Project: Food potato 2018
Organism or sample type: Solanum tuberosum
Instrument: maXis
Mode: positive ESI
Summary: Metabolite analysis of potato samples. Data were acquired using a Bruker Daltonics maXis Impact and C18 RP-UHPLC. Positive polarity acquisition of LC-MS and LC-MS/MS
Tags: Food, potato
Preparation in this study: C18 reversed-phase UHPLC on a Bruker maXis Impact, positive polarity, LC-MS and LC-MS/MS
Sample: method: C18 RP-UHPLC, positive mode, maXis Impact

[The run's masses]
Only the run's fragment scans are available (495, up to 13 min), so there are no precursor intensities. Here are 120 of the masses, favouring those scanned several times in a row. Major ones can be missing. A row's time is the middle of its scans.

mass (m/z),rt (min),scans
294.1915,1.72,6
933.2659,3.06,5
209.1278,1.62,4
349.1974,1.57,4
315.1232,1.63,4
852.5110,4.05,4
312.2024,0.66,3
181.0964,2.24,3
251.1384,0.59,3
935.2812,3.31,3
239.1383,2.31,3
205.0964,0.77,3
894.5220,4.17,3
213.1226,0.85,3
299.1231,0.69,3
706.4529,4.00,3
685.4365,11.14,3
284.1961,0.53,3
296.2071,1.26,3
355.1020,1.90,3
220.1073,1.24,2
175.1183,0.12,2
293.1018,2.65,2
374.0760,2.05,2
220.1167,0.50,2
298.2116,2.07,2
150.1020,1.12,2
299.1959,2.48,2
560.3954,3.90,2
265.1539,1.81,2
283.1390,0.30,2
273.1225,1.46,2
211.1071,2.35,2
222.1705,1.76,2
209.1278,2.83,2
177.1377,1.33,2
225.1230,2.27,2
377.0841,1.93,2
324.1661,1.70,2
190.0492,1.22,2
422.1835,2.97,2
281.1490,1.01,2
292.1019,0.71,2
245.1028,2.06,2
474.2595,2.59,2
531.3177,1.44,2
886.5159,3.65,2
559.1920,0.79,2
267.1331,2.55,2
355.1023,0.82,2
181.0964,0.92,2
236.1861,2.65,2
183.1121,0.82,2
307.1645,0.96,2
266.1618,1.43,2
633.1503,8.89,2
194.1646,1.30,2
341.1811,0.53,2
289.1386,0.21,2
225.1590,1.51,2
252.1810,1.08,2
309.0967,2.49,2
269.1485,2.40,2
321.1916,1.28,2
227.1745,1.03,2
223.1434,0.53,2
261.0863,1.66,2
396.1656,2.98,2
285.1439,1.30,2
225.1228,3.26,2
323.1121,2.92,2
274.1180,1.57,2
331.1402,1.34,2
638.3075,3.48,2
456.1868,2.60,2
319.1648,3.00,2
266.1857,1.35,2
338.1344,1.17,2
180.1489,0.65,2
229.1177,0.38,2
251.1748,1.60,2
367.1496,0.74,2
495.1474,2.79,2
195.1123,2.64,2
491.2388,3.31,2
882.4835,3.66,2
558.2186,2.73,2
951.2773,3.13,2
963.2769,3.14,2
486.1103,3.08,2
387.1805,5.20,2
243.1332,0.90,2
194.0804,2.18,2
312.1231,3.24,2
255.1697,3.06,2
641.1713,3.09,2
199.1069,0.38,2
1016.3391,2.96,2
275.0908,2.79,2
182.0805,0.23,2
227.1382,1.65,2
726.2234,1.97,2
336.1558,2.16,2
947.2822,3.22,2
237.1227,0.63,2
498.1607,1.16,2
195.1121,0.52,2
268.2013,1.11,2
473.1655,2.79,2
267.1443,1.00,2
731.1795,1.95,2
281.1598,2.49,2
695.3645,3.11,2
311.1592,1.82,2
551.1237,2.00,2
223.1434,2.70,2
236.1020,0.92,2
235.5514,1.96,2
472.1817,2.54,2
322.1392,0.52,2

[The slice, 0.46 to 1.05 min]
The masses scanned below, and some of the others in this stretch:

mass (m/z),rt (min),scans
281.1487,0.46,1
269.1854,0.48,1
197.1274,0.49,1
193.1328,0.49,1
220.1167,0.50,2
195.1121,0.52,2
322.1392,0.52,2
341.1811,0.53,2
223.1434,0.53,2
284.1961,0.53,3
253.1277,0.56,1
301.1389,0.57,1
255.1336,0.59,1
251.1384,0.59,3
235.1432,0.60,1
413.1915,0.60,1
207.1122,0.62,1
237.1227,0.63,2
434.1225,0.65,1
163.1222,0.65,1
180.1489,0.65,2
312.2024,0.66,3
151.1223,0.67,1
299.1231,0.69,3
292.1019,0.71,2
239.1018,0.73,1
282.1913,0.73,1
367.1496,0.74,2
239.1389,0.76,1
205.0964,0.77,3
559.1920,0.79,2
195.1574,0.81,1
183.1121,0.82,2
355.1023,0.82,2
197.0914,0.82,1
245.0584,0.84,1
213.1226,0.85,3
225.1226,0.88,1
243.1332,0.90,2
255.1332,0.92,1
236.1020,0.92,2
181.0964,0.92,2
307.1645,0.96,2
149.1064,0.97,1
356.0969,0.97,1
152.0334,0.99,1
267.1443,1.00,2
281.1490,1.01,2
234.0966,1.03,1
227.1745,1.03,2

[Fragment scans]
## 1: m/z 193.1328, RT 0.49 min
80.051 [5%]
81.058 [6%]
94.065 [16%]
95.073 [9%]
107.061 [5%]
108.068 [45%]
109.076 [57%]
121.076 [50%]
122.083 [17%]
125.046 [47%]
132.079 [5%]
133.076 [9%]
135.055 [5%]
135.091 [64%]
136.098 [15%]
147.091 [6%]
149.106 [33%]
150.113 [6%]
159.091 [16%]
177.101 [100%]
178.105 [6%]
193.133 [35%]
C11H17N2O+; most likely C11H16N2O as [M+H]+. No structure assigned. Estimated probability 0.87.
Annotated peaks: 193.133 = C11H17N2O+ precursor; 177.101 = C10H13N2O+ loss of CH4; 159.091 = C10H11N2+; 149.106 = C9H13N2+ loss of C2H4O; 147.091 = C9H11N2+ loss of C2H6O; 135.091 = C8H11N2+ loss of C3H6O; 135.055 = C7H7N2O+ loss of C4H10; 133.076 = C8H9N2+ loss of C3H8O; 132.079 = C9H10N+ loss of C2H7NO; 121.076 = C7H9N2+ loss of C4H8O; 109.076 = C6H9N2+ loss of C5H8O; 107.061 = C6H7N2+ loss of C5H10O; 94.065 = C6H8N+ loss of C5H9NO

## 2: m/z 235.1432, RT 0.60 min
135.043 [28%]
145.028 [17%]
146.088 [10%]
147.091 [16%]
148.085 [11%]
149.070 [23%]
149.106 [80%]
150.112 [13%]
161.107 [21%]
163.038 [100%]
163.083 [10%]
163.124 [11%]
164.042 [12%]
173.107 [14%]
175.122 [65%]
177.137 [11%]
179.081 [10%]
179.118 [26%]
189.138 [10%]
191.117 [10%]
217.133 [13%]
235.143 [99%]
Tentative composition C13H19N2O2+. Estimated probability 0.57.
Annotated peaks: 235.143 = C13H19N2O2+ precursor; 217.133 = C13H17N2O+ loss of H2O; 191.117 = C11H15N2O+ loss of C2H4O; 189.138 = C12H17N2+ loss of CH2O2; 179.118 = C10H15N2O+ loss of C3H4O; 179.081 = C9H11N2O2+ loss of C4H8; 177.137 = C11H17N2+ loss of C2H2O2; 175.122 = C11H15N2+ loss of C2H4O2; 173.107 = C11H13N2+ loss of C2H6O2; 161.107 = C10H13N2+ loss of C3H6O2; 149.106 = C9H13N2+ loss of C4H6O2; 149.070 = C8H9N2O+ loss of C5H10O; 147.091 = C9H11N2+ loss of C4H8O2; 135.043 = C8H7O2+

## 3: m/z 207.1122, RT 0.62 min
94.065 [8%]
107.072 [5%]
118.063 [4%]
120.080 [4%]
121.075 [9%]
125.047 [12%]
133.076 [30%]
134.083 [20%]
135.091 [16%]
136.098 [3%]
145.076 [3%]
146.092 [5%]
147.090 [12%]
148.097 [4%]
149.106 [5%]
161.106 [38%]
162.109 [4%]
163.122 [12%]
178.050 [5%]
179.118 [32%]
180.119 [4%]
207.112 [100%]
C11H15N2O2+; most likely C11H14N2O2 as [M+H]+. No structure assigned. Estimated probability 0.99.
Annotated peaks: 207.112 = C11H15N2O2+ precursor; 179.118 = C10H15N2O+ loss of CO; 163.122 = C10H15N2+ loss of CO2; 161.106 = C10H13N2+ loss of CH2O2; 149.106 = C9H13N2+ loss of C2H2O2; 147.090 = C9H11N2+ loss of C2H4O2; 145.076 = C9H9N2+ loss of C2H6O2; 135.091 = C8H11N2+ loss of C3H4O2; 133.076 = C8H9N2+ loss of C3H6O2; 121.075 = C7H9N2+ loss of C4H6O2; 120.080 = C8H10N+ loss of C3H5NO2; 118.063 = C8H8N+ loss of C3H7NO2; 94.065 = C6H8N+

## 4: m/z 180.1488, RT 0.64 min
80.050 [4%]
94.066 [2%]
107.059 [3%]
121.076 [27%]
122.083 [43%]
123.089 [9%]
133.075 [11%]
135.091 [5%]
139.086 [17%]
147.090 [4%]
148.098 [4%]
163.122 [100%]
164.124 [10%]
C10H18N3+; most likely C10H17N3 as [M+H]+. No structure assigned. Estimated probability 0.95.
Annotated peaks: 163.122 = C10H15N2+ loss of NH3; 135.091 = C8H11N2+ loss of C2H7N; 121.076 = C7H9N2+ loss of C3H9N

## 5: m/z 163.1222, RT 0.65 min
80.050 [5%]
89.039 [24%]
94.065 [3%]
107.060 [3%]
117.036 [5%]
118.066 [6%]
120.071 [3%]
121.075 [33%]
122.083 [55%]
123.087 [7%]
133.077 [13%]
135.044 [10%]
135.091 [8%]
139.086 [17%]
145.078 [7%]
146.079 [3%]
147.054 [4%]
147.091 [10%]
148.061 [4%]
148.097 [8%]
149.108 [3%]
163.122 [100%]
Comes out with scan 4, and together they fit one molecule, C10H17N3, as [M+H]+ there and [M+H-NH3]+ here. That would make the ion C10H15N2+.
Annotated peaks: 163.122 = C10H15N2+ precursor; 149.108 = C9H13N2+ loss of CH2; 147.091 = C9H11N2+ loss of CH4; 135.091 = C8H11N2+ loss of C2H4; 121.075 = C7H9N2+ loss of C3H6; 118.066 = C8H8N+ loss of C2H7N; 107.060 = C6H7N2+ loss of C4H8; 94.065 = C6H8N+ loss of C4H7N; 89.039 = C7H5+ loss of C3H10N2; 80.050 = C5H6N+ loss of C5H9N

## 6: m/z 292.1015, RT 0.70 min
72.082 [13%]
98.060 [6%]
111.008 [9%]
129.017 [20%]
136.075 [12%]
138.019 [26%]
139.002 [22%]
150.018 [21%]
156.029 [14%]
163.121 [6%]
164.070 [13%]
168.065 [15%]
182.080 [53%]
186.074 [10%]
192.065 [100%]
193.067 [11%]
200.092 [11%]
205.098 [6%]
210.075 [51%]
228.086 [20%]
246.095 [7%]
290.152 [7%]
Composition C11H18NO8+; not identified further. Estimated probability 1.00. Class: Carboxylic acids and derivatives.
Annotated peaks: 246.095 = C10H16NO6+ loss of CH2O2; 228.086 = C10H14NO5+ loss of CH2O2 + H2O; 210.075 = C10H12NO4+; 200.092 = C9H14NO4+ loss of C2H4O4; 192.065 = C10H10NO3+; 186.074 = C8H12NO4+; 182.080 = C9H12NO3+; 168.065 = C8H10NO3+; 164.070 = C9H10NO2+; 156.029 = C6H6NO4+; 150.018 = C7H4NO3+; 138.019 = C6H4NO3+; 136.075 = C8H10NO+; 129.017 = C5H5O4+; 111.008 = C5H3O3+; 98.060 = C5H8NO+; 72.082 = C4H10N+

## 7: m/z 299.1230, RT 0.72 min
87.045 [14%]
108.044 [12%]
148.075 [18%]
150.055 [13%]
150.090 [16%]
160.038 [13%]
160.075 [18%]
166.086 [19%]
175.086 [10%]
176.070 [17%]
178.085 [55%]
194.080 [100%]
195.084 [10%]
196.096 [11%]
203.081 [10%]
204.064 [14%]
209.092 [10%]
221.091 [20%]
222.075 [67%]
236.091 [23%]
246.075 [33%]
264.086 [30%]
Tentative composition C13H19N2O6+. Estimated probability 0.81.
Annotated peaks: 264.086 = C13H14NO5+ loss of H2O + NH3; 246.075 = C13H12NO4+ loss of 2 H2O + NH3; 236.091 = C12H14NO4+ loss of CH5NO2; 222.075 = C11H12NO4+ loss of C2H7NO2; 221.091 = C11H13N2O3+ loss of C2H6O3; 209.092 = C10H13N2O3+ loss of C3H6O3; 204.064 = C11H10NO3+; 203.081 = C11H11N2O2+; 196.096 = C10H14NO3+; 194.080 = C10H12NO3+; 178.085 = C10H12NO2+; 176.070 = C10H10NO2+; 175.086 = C10H11N2O+; 166.086 = C9H12NO2+; 160.075 = C10H10NO+; 160.038 = C9H6NO2+; 150.090 = C9H12NO+; 150.055 = C8H8NO2+; 148.075 = C9H10NO+; 108.044 = C6H6NO+; 87.045 = C4H7O2+

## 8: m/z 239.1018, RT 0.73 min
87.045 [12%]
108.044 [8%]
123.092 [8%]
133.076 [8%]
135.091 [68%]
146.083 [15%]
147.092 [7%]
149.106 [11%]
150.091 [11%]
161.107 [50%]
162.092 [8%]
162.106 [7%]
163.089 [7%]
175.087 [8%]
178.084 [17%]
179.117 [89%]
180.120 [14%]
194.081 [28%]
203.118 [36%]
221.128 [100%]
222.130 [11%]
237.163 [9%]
C11H15N2O4+; most likely C11H14N2O4 as [M+H]+. No structure assigned. Estimated probability 0.75.
Annotated peaks: 194.081 = C10H12NO3+ loss of CH3NO; 178.084 = C10H12NO2+ loss of CH3NO2; 175.087 = C10H11N2O+ loss of CH2O2 + H2O; 161.107 = C10H13N2+ loss of CH2O4; 150.091 = C9H12NO+ loss of C2H3NO3; 149.106 = C9H13N2+ loss of C2H2O4; 147.092 = C9H11N2+ loss of C2H4O4; 135.091 = C8H11N2+; 133.076 = C8H9N2+; 123.092 = C7H11N2+; 108.044 = C6H6NO+; 87.045 = C4H7O2+

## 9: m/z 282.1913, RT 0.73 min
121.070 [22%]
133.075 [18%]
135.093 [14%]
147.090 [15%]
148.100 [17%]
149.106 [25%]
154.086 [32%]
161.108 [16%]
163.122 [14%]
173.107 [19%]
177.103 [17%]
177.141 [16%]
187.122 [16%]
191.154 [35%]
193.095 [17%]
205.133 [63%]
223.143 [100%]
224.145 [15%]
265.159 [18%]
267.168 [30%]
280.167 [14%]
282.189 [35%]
Not annotated.

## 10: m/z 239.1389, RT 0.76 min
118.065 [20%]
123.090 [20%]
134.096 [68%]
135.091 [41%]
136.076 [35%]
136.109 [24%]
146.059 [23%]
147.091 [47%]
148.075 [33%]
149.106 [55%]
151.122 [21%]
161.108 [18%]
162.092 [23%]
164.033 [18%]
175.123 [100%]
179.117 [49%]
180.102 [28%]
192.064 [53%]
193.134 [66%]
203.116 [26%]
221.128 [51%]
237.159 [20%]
C12H19N2O3+; most likely C12H18N2O3 as [M+H]+. No structure assigned. Estimated probability 0.80.
Annotated peaks: 221.128 = C12H17N2O2+ loss of H2O; 203.116 = C12H15N2O+ loss of 2 H2O; 193.134 = C11H17N2O+ loss of CH2O2; 180.102 = C10H14NO2+ loss of C2H5NO; 179.117 = C10H15N2O+ loss of C2H4O2; 175.123 = C11H15N2+ loss of CH2O2 + H2O; 162.092 = C10H12NO+ loss of C2H7NO2; 161.108 = C10H13N2+ loss of C2H6O3; 151.122 = C9H15N2+ loss of C3H4O3; 149.106 = C9H13N2+ loss of C3H6O3; 148.075 = C9H10NO+ loss of C3H9NO2; 147.091 = C9H11N2+ loss of C3H8O3; 146.059 = C9H8NO+; 136.076 = C8H10NO+; 135.091 = C8H11N2+; 134.096 = C9H12N+; 123.090 = C7H11N2+; 118.065 = C8H8N+

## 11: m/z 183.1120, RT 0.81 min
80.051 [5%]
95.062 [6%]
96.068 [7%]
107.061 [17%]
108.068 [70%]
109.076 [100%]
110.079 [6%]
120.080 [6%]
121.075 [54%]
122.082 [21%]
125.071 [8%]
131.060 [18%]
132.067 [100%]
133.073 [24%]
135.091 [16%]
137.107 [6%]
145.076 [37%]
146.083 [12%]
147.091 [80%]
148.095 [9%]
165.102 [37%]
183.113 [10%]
C9H15N2O2+; most likely C9H14N2O2 as [M+H]+. No structure assigned. Estimated probability 0.98. Class: Diazines.
Annotated peaks: 183.113 = C9H15N2O2+ precursor; 165.102 = C9H13N2O+ loss of H2O; 147.091 = C9H11N2+ loss of 2 H2O; 137.107 = C8H13N2+ loss of CH2O2; 135.091 = C8H11N2+ loss of CH4O2; 131.060 = C8H7N2+; 125.071 = C6H9N2O+ loss of C3H6O; 121.075 = C7H9N2+ loss of C2H6O2; 120.080 = C8H10N+ loss of CH5NO2; 109.076 = C6H9N2+ loss of C3H6O2; 107.061 = C6H7N2+ loss of C3H8O2

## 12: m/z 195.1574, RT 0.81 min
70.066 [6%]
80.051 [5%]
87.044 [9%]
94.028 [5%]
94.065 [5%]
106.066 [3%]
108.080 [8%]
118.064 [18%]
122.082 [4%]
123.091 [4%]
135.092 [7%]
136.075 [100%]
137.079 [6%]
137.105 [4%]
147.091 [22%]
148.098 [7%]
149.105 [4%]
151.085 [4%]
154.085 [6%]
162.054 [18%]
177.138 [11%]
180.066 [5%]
Not annotated.

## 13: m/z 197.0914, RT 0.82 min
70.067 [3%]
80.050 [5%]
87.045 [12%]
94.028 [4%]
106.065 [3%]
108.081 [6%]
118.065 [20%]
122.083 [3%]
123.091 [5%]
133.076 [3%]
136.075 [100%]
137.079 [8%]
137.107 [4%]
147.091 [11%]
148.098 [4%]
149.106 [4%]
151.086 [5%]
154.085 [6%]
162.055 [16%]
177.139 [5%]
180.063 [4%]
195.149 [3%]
C9H13N2O3+; most likely C9H12N2O3 as [M+H]+. No structure assigned. Estimated probability 0.89.
Annotated peaks: 162.055 = C9H8NO2+ loss of H2O + NH3; 154.085 = C8H12NO2+ loss of HNCO; 151.086 = C8H11N2O+ loss of CH2O2; 136.075 = C8H10NO+ loss of CH3NO2; 123.091 = C7H11N2+ loss of C2H2O3; 118.065 = C8H8N+ loss of CH5NO3; 108.081 = C7H10N+ loss of C2H3NO3; 94.028 = C5H4NO+; 87.045 = C4H7O2+; 80.050 = C5H6N+

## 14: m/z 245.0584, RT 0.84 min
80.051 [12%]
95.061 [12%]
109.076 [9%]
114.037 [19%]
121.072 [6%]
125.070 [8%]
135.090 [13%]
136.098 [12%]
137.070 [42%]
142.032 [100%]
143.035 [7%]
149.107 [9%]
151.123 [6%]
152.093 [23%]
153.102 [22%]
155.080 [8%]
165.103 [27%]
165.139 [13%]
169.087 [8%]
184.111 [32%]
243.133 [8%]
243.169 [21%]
C9H13N2O4S+; most likely C9H12N2O4S as [M+H]+. No structure assigned. Estimated probability 0.95. Class: Carboxylic acids and derivatives.
Annotated peaks: 165.103 = C9H13N2O+ loss of SO3; 155.080 = C7H11N2O2+ loss of C2H2O2S; 153.102 = C8H13N2O+ loss of CO3S; 149.107 = C9H13N2+ loss of O4S; 142.032 = C6H8NOS+; 137.070 = C7H9N2O+; 135.090 = C8H11N2+; 125.070 = C6H9N2O+; 114.037 = C5H8NS+; 109.076 = C6H9N2+; 95.061 = C5H7N2+

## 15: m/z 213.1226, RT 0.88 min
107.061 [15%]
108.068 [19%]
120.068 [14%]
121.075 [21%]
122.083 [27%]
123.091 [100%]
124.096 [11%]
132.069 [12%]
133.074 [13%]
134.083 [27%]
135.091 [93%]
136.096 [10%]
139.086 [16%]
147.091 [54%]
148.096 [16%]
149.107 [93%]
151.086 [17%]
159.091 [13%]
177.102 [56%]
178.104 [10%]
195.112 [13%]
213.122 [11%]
C10H17N2O3+; most likely C10H16N2O3 as [M+H]+. No structure assigned. Estimated probability 0.98. Class: Diazines.
Structure candidates for C10H16N2O3 [M+H]+, most likely first: 4-(5,6-dimethylpyrazin-2-yl)butane-1,2,3-triol, Cc1ncc(CC(O)C(O)CO)nc1C 13%; Cc1cnc(C)c(CC(O)C(O)CO)n1 (in silico) 6%; Cc1cnc(CC(O)C(O)CO)c(C)n1 (in silico) 3%; other 78%
Annotated peaks: 213.122 = C10H17N2O3+ precursor; 195.112 = C10H15N2O2+ loss of H2O; 177.102 = C10H13N2O+ loss of 2 H2O; 159.091 = C10H11N2+ loss of 3 H2O; 151.086 = C8H11N2O+ loss of C2H6O2; 149.107 = C9H13N2+ loss of CH2O2 + H2O; 147.091 = C9H11N2+; 139.086 = C7H11N2O+ loss of C3H6O2; 135.091 = C8H11N2+ loss of C2H6O3; 133.074 = C8H9N2+; 123.091 = C7H11N2+ loss of C3H6O3; 121.075 = C7H9N2+ loss of C3H8O3; 107.061 = C6H7N2+

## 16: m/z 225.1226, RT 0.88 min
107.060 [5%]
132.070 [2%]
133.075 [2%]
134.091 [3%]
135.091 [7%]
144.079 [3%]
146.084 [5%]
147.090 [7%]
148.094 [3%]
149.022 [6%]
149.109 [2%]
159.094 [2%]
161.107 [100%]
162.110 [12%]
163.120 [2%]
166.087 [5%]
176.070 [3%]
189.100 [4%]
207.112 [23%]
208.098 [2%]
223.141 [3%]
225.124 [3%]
C11H17N2O3+; most likely C11H16N2O3 as [M+H]+. No structure assigned. Estimated probability 0.95.
Annotated peaks: 225.124 = C11H17N2O3+ precursor; 207.112 = C11H15N2O2+ loss of H2O; 161.107 = C10H13N2+ loss of CH2O2 + H2O; 147.090 = C9H11N2+ loss of C2H6O3; 135.091 = C8H11N2+ loss of C3H6O3; 107.060 = C6H7N2+

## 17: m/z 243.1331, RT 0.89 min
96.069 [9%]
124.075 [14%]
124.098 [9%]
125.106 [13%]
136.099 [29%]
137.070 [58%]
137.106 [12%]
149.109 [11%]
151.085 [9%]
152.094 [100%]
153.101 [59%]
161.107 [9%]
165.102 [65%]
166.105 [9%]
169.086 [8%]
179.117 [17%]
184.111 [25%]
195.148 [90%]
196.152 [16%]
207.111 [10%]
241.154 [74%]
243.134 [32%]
C11H19N2O4+; most likely C11H18N2O4 as [M+H]+. No structure assigned. Estimated probability 0.96. Class: Diazines.
Annotated peaks: 243.134 = C11H19N2O4+ precursor; 207.111 = C11H15N2O2+ loss of 2 H2O; 179.117 = C10H15N2O+ loss of CH2O2 + H2O; 169.086 = C9H13O3+ loss of C2H6N2O; 165.102 = C9H13N2O+ loss of C2H6O3; 161.107 = C10H13N2+; 153.101 = C8H13N2O+ loss of C3H6O3; 151.085 = C8H11N2O+ loss of C3H8O3; 137.106 = C8H13N2+; 137.070 = C7H9N2O+; 125.106 = C7H13N2+; 124.075 = C7H10NO+

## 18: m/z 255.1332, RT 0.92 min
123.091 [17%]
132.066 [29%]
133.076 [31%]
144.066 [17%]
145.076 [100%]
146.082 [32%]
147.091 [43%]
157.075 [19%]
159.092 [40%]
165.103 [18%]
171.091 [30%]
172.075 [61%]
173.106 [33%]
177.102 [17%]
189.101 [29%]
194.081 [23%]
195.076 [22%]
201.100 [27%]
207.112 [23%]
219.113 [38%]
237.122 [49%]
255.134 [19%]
C12H19N2O4+; most likely C12H18N2O4 as [M+H]+. No structure assigned. Estimated probability 0.87.
Annotated peaks: 255.134 = C12H19N2O4+ precursor; 237.122 = C12H17N2O3+ loss of H2O; 219.113 = C12H15N2O2+ loss of 2 H2O; 207.112 = C11H15N2O2+ loss of CH4O2; 195.076 = C9H11N2O3+ loss of C3H8O; 194.081 = C10H12NO3+ loss of C2H7NO; 189.101 = C11H13N2O+; 177.102 = C10H13N2O+ loss of C2H6O3; 173.106 = C11H13N2+; 172.075 = C11H10NO+; 171.091 = C11H11N2+; 159.092 = C10H11N2+; 157.075 = C10H9N2+; 147.091 = C9H11N2+; 145.076 = C9H9N2+; 133.076 = C8H9N2+; 132.066 = C5H10NO3+; 123.091 = C7H11N2+

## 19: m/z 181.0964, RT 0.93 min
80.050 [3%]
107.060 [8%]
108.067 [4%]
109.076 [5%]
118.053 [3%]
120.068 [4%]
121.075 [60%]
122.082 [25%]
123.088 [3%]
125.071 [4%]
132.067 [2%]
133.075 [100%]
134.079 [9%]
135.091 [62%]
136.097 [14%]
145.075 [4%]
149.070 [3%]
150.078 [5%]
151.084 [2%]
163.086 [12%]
Composition C9H13N2O2+; not identified further. Estimated probability 1.00.
Annotated peaks: 163.086 = C9H11N2O+ loss of H2O; 145.075 = C9H9N2+ loss of 2 H2O; 135.091 = C8H11N2+ loss of CH2O2; 133.075 = C8H9N2+ loss of CH4O2; 125.071 = C6H9N2O+ loss of C3H4O; 121.075 = C7H9N2+ loss of C2H4O2; 109.076 = C6H9N2+ loss of C3H4O2; 107.060 = C6H7N2+ loss of C3H6O2

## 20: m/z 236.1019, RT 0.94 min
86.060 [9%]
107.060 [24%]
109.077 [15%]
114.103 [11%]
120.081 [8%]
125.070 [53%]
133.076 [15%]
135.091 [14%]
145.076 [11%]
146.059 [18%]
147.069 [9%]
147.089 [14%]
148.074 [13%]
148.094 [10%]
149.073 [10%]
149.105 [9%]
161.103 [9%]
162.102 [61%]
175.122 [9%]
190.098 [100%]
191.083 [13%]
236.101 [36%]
Tentative composition C11H14N3O3+. Estimated probability 0.62.
Annotated peaks: 236.101 = C11H14N3O3+ precursor; 190.098 = C10H12N3O+ loss of CH2O2; 162.102 = C9H12N3+ loss of C2H2O3; 148.074 = C9H10NO+ loss of C2H4N2O2; 146.059 = C9H8NO+ loss of C2H6N2O2; 145.076 = C9H9N2+ loss of C2H5NO3; 135.091 = C8H11N2+; 133.076 = C8H9N2+; 125.070 = C6H9N2O+; 120.081 = C8H10N+; 109.077 = C6H9N2+; 107.060 = C6H7N2+; 86.060 = C4H8NO+

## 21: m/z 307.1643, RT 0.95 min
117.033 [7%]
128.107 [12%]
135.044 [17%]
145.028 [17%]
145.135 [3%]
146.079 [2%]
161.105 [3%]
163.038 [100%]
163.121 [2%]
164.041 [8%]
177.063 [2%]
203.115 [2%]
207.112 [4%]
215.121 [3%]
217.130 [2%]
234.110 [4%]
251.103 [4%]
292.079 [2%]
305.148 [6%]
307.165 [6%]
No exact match. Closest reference: Caffeoyl putrescin, NCCCCNC(=O)C=Cc1ccc(O)c(O)c1 ([M+H]+ 251.1390), shifted by +56.0262 (+C3H4O). Likely C16H22N2O4, observed as [M+H]+. The formula is firmer than the structure.
Annotated peaks: 307.165 = C16H23N2O4+ precursor; 251.103 = C12H15N2O4+ loss of C4H8; 234.110 = C13H16NO3+ loss of C3H7NO; 163.038 = C9H7O3+; 145.028 = C9H5O2+; 135.044 = C8H7O2+; 128.107 = C7H14NO+; 117.033 = C8H5O+

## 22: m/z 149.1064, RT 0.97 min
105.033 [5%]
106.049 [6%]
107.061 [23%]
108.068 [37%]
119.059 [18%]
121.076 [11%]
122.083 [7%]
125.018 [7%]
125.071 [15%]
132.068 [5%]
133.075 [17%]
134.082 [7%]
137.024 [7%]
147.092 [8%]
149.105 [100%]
C9H13N2+; most likely C9H12N2 as [M+H]+. No structure assigned. Estimated probability 0.81.
Annotated peaks: 149.105 = C9H13N2+ precursor; 133.075 = C8H9N2+ loss of CH4; 121.076 = C7H9N2+ loss of C2H4; 119.059 = C7H7N2+ loss of C2H6

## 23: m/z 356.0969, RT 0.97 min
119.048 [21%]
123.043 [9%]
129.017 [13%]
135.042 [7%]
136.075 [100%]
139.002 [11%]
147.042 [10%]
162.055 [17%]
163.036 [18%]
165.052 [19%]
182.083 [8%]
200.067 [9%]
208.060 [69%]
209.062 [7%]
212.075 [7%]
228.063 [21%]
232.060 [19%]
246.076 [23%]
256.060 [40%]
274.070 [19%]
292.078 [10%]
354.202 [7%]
Likely metal adduct ion. Estimated probability 0.50.

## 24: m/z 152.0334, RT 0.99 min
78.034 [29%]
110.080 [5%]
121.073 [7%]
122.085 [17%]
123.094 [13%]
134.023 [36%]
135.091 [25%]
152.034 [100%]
Tentative composition C7H6NO3+.

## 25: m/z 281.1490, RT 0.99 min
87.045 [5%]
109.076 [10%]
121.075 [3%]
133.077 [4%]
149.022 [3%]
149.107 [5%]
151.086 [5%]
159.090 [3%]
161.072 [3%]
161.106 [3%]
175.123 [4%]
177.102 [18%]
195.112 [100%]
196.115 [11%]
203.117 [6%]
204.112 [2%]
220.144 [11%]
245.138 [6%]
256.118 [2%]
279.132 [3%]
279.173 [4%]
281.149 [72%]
Tentative composition C14H21N2O4+. Estimated probability 0.65.
Annotated peaks: 281.149 = C14H21N2O4+ precursor; 203.117 = C12H15N2O+ loss of C2H6O3; 195.112 = C10H15N2O2+ loss of C4H6O2; 177.102 = C10H13N2O+; 151.086 = C8H11N2O+; 149.107 = C9H13N2+; 109.076 = C6H9N2+; 87.045 = C4H7O2+

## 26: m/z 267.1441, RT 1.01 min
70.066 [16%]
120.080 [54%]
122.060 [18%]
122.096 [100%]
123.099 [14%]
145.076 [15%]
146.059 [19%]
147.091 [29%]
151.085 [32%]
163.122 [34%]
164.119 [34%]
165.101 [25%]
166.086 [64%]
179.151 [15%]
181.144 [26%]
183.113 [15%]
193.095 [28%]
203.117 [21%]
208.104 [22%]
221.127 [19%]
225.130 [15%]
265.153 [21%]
C12H19N4O3+; most likely C12H18N4O3 as [M+H]+. No structure assigned. Estimated probability 0.75.
Annotated peaks: 193.095 = C10H13N2O2+ loss of C2H6N2O; 183.113 = C9H15N2O2+ loss of C3H4N2O; 181.144 = C9H17N4+ loss of C3H2O3; 166.086 = C9H12NO2+; 165.101 = C9H13N2O+; 164.119 = C9H14N3+; 163.122 = C10H15N2+; 151.085 = C8H11N2O+; 147.091 = C9H11N2+; 146.059 = C9H8NO+; 145.076 = C9H9N2+; 122.096 = C8H12N+; 122.060 = C7H8NO+; 120.080 = C8H10N+; 70.066 = C4H8N+

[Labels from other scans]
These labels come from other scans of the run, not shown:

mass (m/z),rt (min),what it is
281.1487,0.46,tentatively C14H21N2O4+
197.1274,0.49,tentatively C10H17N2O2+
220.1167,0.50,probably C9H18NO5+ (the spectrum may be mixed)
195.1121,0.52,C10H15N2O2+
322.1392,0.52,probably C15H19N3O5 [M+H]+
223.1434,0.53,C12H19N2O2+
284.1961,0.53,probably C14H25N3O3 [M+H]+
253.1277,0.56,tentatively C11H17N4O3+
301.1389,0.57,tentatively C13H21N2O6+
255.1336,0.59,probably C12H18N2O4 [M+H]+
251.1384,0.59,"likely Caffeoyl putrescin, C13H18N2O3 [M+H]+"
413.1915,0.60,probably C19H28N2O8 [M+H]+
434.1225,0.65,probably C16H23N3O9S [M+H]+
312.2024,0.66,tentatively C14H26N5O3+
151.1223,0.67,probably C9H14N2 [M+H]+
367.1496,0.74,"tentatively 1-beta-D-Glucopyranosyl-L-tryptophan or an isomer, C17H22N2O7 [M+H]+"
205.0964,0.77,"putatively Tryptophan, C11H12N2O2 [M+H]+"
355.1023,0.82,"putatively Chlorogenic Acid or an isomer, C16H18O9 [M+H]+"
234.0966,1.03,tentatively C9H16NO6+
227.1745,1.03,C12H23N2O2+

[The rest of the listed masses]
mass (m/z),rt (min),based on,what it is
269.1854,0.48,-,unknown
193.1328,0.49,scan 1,probably C11H16N2O [M+H]+
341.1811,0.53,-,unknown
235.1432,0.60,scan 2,tentatively C13H19N2O2+
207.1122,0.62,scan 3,probably C11H14N2O2 [M+H]+
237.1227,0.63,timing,probably [M+H-H2O]+ of the molecule that gives 255.1336 (C12H18N2O4)
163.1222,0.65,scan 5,probably C10H14N2 [M+H]+
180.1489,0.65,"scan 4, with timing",probably [M+NH4]+ of the molecule that gives 163.1222 (C10H14N2)
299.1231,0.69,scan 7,tentatively C13H19N2O6+
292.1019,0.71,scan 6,C11H18NO8+
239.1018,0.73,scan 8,probably C11H14N2O4 [M+H]+
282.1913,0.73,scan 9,unknown
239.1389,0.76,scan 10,probably C12H18N2O3 [M+H]+
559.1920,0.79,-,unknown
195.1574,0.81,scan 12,unknown
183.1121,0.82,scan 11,probably C9H14N2O2 [M+H]+
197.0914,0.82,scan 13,probably C9H12N2O3 [M+H]+
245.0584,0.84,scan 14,probably C9H12N2O4S [M+H]+
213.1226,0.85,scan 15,probably C10H16N2O3 [M+H]+
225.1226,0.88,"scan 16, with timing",probably [M+H-H2O]+ of the molecule that gives 243.1332 (C11H18N2O4)
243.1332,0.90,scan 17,probably C11H18N2O4 [M+H]+
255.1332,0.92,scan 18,probably C12H18N2O4 [M+H]+
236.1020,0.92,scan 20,tentatively C11H14N3O3+
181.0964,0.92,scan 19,C9H13N2O2+
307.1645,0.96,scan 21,probably C16H22N2O4 [M+H]+
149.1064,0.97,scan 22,probably C9H12N2 [M+H]+
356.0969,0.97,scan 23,probably a metal adduct ion
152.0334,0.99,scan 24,tentatively C7H6NO3+
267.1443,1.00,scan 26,probably C12H18N4O3 [M+H]+
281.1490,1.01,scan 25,tentatively C14H21N2O4+

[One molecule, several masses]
- At 0.59 min, 2 masses probably come from one molecule, C12H18N2O4: 255.1336 [M+H]+ and 237.1227 [M+H-H2O]+.
- At 0.65 min, 2 masses probably come from one molecule, C10H14N2: 163.1222 [M+H]+ and 180.1489 [M+NH4]+.
- At 0.90 min, 2 masses probably come from one molecule, C11H18N2O4: 243.1332 [M+H]+ and 225.1226 [M+H-H2O]+.